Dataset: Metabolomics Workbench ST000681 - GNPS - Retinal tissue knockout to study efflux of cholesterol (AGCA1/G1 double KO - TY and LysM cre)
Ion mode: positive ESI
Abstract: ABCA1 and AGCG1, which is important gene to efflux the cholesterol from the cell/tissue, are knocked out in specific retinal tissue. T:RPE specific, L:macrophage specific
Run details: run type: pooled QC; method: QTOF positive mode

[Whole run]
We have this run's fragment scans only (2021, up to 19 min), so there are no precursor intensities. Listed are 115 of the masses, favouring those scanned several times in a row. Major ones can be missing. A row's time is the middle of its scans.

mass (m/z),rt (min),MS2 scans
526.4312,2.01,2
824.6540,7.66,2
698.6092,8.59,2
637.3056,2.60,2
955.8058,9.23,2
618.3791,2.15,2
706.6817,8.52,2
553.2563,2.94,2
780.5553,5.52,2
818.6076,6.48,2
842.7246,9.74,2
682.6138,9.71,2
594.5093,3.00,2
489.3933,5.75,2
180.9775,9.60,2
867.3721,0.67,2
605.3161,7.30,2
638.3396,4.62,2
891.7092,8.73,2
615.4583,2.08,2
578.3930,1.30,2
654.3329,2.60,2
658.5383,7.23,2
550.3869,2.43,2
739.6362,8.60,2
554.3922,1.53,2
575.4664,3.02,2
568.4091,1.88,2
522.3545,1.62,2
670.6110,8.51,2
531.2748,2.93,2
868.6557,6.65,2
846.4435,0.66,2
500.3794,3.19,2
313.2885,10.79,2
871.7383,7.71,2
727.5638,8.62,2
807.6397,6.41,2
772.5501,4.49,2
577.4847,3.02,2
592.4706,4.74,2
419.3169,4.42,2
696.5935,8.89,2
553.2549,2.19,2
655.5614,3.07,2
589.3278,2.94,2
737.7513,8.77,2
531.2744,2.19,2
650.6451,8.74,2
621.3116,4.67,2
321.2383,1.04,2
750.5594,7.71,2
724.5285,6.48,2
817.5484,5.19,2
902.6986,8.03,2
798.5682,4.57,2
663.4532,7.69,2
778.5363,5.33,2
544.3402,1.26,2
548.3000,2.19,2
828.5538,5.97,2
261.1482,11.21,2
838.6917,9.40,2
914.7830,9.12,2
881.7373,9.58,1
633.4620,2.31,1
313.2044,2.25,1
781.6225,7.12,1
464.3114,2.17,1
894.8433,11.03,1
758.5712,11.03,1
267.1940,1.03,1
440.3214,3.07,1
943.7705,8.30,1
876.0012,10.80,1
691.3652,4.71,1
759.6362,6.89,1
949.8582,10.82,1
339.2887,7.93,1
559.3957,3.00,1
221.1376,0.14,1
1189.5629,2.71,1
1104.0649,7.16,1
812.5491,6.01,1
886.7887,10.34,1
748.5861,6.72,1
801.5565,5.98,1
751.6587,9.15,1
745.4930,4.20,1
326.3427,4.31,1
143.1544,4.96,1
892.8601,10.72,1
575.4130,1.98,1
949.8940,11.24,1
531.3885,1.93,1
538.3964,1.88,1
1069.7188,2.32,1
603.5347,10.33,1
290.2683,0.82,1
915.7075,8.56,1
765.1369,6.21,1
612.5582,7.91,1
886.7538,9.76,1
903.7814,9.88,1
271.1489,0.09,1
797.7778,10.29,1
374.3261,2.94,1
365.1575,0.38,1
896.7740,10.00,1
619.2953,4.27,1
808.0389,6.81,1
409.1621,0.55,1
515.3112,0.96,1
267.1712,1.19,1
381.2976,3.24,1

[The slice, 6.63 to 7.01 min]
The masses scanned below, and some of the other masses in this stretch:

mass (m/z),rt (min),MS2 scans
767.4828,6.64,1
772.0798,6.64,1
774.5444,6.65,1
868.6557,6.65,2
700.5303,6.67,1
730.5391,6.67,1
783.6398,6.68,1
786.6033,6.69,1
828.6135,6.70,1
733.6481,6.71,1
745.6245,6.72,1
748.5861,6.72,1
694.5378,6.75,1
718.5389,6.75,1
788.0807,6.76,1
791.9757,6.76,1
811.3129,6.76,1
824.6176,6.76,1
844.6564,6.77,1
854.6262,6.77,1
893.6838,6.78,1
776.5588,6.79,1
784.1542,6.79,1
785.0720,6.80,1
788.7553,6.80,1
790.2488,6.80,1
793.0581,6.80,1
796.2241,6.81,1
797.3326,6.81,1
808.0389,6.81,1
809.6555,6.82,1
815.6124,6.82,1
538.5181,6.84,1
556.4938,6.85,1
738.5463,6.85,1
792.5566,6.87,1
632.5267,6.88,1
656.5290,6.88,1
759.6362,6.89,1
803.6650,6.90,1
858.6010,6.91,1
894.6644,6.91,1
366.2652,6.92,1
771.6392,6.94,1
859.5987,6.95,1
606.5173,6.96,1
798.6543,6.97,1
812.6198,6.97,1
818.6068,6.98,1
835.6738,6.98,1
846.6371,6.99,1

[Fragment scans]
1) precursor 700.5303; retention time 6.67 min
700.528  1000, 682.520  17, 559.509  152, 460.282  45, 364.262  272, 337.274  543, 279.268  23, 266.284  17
The ion is C39H75NO7P+. (p = 1.00).
Assigned peaks: m/z 279.268 C19H35O+; m/z 337.274 C21H37O3+; m/z 460.282 C23H43NO6P+; m/z 559.509 C37H67O3+; m/z 700.528 precursor

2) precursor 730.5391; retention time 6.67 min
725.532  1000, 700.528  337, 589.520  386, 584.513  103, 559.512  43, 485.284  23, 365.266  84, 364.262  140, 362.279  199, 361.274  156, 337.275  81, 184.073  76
Tentative composition C40H77NO8P+. (p = 0.73). Likely class: Glycerophospholipids.
Assigned peaks: m/z 184.073 C5H15NO4P+; m/z 337.275 C21H37O3+; m/z 361.274 C23H37O3+; m/z 362.279 C19H41NO3P+; m/z 365.266 C22H37O4+; m/z 559.512 C37H67O3+; m/z 584.513 C35H71NO3P+; m/z 589.520 C38H69O4+; m/z 700.528 C39H75NO7P+ loss of CH2O

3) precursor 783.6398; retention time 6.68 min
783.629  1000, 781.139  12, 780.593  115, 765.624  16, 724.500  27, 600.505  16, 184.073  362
sphingomyelin; SM 40:3;O2; C45H87N2O6P; [M+H]+.
Assigned peaks: m/z 184.073 C5H15NO4P+; m/z 765.624 C45H86N2O5P+ loss of H2O; m/z 783.629 precursor

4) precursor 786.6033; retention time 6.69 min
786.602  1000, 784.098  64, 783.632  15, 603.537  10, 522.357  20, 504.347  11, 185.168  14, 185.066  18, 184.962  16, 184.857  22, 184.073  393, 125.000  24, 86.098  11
Level 3: PC 36:2 | C44H84NO8P | [M+H]+.
Assigned peaks: m/z 125.000 C2H6O4P+; m/z 184.073 C5H15NO4P+; m/z 522.357 C26H53NO7P+; m/z 786.602 precursor

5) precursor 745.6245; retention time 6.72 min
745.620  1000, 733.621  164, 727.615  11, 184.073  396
sphingomyelin; SM 37:1;O2; C42H85N2O6P; [M+H]+.
Assigned peaks: m/z 184.073 C5H15NO4P+; m/z 745.620 precursor

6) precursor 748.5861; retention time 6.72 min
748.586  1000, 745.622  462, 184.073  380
Fragments are those of a phosphatidylcholine. Mass fits PC 33:0, C41H82NO8P, as [M+H]+.
Assigned peaks: m/z 184.073 C5H15NO4P+; m/z 748.586 precursor

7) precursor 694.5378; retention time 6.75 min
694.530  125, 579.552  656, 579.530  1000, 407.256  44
Tentative composition C37H77NO8P+. This ion alone may not settle the call.

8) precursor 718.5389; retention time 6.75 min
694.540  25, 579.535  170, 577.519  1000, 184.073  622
The ion is C39H77NO8P+. (p = 0.99).
Assigned peaks: m/z 184.073 C5H15NO4P+; m/z 577.519 C37H69O4+; m/z 579.535 C37H71O4+

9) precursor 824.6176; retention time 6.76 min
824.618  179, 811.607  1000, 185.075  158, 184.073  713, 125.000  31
The ion is C47H87NO8P+. (p = 0.98).
Assigned peaks: m/z 184.073 C5H15NO4P+; m/z 824.618 precursor

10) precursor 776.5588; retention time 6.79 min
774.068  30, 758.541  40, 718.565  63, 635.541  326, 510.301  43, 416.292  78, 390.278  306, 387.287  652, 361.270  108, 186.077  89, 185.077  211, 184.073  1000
The ion is C45H79NO7P+. (p = 0.99).
Assigned peaks: m/z 184.073 C5H15NO4P+; m/z 361.270 C23H37O3+; m/z 387.287 C25H39O3+; m/z 510.301 C27H45NO6P+; m/z 635.541 C43H71O3+; m/z 758.541 C45H77NO6P+ loss of H2O

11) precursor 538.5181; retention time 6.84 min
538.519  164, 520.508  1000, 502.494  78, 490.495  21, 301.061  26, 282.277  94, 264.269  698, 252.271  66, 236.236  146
Cer 18:1;O2/16:0, C34H67NO3, [M+H]+; ceramide by its class-specific fragments. Double-bond positions are not determined.
Assigned peaks: m/z 236.236 C16H30N+; m/z 264.269 C18H34N+; m/z 282.277 C18H36NO+; m/z 502.494 C34H64NO+ loss of 2 H2O; m/z 520.508 C34H66NO2+ loss of H2O; m/z 538.519 precursor

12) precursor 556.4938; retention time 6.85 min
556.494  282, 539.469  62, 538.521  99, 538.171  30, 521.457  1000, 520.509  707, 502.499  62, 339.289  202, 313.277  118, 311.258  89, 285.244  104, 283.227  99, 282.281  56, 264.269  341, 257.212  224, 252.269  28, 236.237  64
The ion is C33H66NO5+. (p = 1.00). Likely class: Glycerolipids.
Assigned peaks: m/z 236.237 C16H30N+; m/z 257.212 C15H29O3+; m/z 264.269 C18H34N+; m/z 282.281 C18H36NO+; m/z 283.227 C17H31O3+; m/z 285.244 C17H33O3+; m/z 311.258 C19H35O3+; m/z 339.289 C21H39O3+; m/z 521.457 C33H61O4+ loss of H2O + NH3; m/z 539.469 C33H63O5+ loss of NH3; m/z 556.494 precursor

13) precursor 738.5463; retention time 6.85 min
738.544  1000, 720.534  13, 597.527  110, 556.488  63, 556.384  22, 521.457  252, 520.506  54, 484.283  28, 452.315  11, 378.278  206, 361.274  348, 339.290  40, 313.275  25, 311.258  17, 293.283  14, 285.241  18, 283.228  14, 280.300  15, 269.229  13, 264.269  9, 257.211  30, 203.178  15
C42H77NO7P+; most likely C42H76NO7P as [M+H]+. No structure assigned. (p = 0.93).
Assigned peaks: m/z 203.178 C15H23+; m/z 257.211 C15H29O3+; m/z 280.300 C19H38N+; m/z 285.241 C17H33O3+; m/z 293.283 C20H37O+; m/z 311.258 C19H35O3+; m/z 313.275 C19H37O3+; m/z 339.290 C21H39O3+; m/z 361.274 C23H37O3+; m/z 484.283 C25H43NO6P+; m/z 520.506 C34H66NO2+; m/z 521.457 C33H61O4+; m/z 597.527 C40H69O3+; m/z 738.544 precursor

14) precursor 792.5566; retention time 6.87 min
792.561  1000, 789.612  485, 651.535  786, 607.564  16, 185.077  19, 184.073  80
Precursor ion composition C45H79NO8P+; no structure assigned.
Assigned peaks: m/z 184.073 C5H15NO4P+; m/z 651.535 C43H71O4+; m/z 792.561 precursor

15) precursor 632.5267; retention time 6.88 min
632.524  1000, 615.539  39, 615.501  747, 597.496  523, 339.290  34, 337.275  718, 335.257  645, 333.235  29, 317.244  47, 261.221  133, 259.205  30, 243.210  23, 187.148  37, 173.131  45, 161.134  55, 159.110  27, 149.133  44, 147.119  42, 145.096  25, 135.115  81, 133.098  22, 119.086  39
The ion is C39H70NO5+. (p = 1.00). Likely class: Glycerolipids.
Assigned peaks: m/z 119.086 C9H11+; m/z 135.115 C10H15+; m/z 149.133 C11H17+; m/z 173.131 C13H17+; m/z 187.148 C14H19+; m/z 261.221 C18H29O+; m/z 317.244 C21H33O2+; m/z 335.257 C21H35O3+; m/z 339.290 C21H39O3+; m/z 615.501 C39H67O5+ loss of NH3; m/z 632.524 precursor

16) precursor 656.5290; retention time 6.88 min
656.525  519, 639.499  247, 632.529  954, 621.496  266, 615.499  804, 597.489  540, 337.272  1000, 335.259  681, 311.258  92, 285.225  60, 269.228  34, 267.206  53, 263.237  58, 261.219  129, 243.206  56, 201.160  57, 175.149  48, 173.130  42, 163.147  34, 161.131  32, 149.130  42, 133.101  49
Tentative composition C41H70NO5+.
Assigned peaks: m/z 133.101 C10H13+; m/z 175.149 C13H19+; m/z 261.219 C18H29O+; m/z 263.237 C18H31O+; m/z 311.258 C19H35O3+; m/z 335.259 C21H35O3+; m/z 337.272 C21H37O3+; m/z 597.489 C39H65O4+ loss of C2H5NO; m/z 615.499 C39H67O5+ loss of C2H3N; m/z 639.499 C41H67O5+ loss of NH3; m/z 656.525 precursor

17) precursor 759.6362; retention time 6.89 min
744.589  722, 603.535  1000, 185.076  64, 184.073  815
Lipid: SM 38:1;O2 (C43H87N2O6P, [M+H]+).
Assigned peaks: m/z 184.073 C5H15NO4P+

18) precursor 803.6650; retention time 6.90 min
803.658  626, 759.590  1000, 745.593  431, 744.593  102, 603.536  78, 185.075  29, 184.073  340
Tentative composition C45H92N2O7P+.

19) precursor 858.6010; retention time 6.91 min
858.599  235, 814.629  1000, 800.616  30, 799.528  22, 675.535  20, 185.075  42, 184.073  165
Tentative composition C50H85NO8P+. Some main peaks are unassigned, so the spectrum may be mixed.

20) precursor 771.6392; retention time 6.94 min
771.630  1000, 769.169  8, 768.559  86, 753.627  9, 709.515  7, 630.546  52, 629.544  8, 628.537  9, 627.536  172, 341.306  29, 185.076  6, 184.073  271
Level 3: SM 39:2;O2 | C44H87N2O6P | [M+H]+. Sum composition; the individual chains are not resolved.
Assigned peaks: m/z 184.073 C5H15NO4P+; m/z 771.630 precursor

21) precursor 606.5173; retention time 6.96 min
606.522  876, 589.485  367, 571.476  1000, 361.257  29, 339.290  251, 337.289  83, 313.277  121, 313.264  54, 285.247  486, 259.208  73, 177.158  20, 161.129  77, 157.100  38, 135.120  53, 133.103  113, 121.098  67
Precursor loses NH3 to 589.485, H2O + NH3 to 571.476. Formula: undetermined. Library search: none.

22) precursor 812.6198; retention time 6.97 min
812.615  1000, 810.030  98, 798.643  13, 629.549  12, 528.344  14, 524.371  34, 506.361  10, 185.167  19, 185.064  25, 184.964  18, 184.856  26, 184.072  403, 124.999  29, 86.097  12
Fragments are those of a phosphatidylcholine. Mass fits PC 38:3, C46H86NO8P, as [M+H]+.
Assigned peaks: m/z 124.999 C2H6O4P+; m/z 184.072 C5H15NO4P+; m/z 524.371 C26H55NO7P+; m/z 812.615 precursor

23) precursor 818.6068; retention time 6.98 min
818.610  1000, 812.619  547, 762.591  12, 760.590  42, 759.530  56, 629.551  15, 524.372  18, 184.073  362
Tentative composition C48H85NO7P+.

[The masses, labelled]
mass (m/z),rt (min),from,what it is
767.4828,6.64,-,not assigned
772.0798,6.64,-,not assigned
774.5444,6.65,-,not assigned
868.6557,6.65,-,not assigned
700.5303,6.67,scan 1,C39H75NO7P+
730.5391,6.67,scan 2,tentatively C40H77NO8P+
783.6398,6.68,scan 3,"SM 40:3;O2, C45H87N2O6P [M+H]+"
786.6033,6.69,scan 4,"PC 36:2, C44H84NO8P [M+H]+"
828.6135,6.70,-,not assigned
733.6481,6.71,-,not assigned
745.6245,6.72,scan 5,"SM 37:1;O2, C42H85N2O6P [M+H]+"
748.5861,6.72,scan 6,"PC 33:0, C41H82NO8P [M+H]+"
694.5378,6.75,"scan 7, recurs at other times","tentatively C37H77NO8P+ (perhaps background, or a peak's tail)"
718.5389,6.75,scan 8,C39H77NO8P+
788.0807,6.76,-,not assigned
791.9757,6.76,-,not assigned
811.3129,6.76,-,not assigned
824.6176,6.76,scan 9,C47H87NO8P+
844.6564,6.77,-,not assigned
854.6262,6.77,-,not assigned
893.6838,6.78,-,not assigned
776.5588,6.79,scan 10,C45H79NO7P+
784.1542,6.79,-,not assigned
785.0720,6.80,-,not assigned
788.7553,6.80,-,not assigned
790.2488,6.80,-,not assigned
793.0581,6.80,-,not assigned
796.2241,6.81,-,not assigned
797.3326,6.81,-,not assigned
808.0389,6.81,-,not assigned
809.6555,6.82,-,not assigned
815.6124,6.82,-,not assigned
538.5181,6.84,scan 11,"Cer 18:1;O2/16:0, C34H67NO3 [M+H]+"
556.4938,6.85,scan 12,C33H66NO5+
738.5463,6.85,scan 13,probably C42H76NO7P [M+H]+
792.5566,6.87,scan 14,C45H79NO8P+
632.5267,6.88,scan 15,C39H70NO5+
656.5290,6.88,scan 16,tentatively C41H70NO5+
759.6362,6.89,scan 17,"SM 38:1;O2, C43H87N2O6P [M+H]+"
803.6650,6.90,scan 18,tentatively C45H92N2O7P+
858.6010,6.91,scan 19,tentatively C50H85NO8P+ (the spectrum may be mixed)
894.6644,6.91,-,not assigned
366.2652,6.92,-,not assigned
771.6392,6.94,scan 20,"SM 39:2;O2, C44H87N2O6P [M+H]+"
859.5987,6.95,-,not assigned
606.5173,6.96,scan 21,not assigned
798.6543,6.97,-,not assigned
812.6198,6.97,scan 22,"PC 38:3, C46H86NO8P [M+H]+"
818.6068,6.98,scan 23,tentatively C48H85NO7P+
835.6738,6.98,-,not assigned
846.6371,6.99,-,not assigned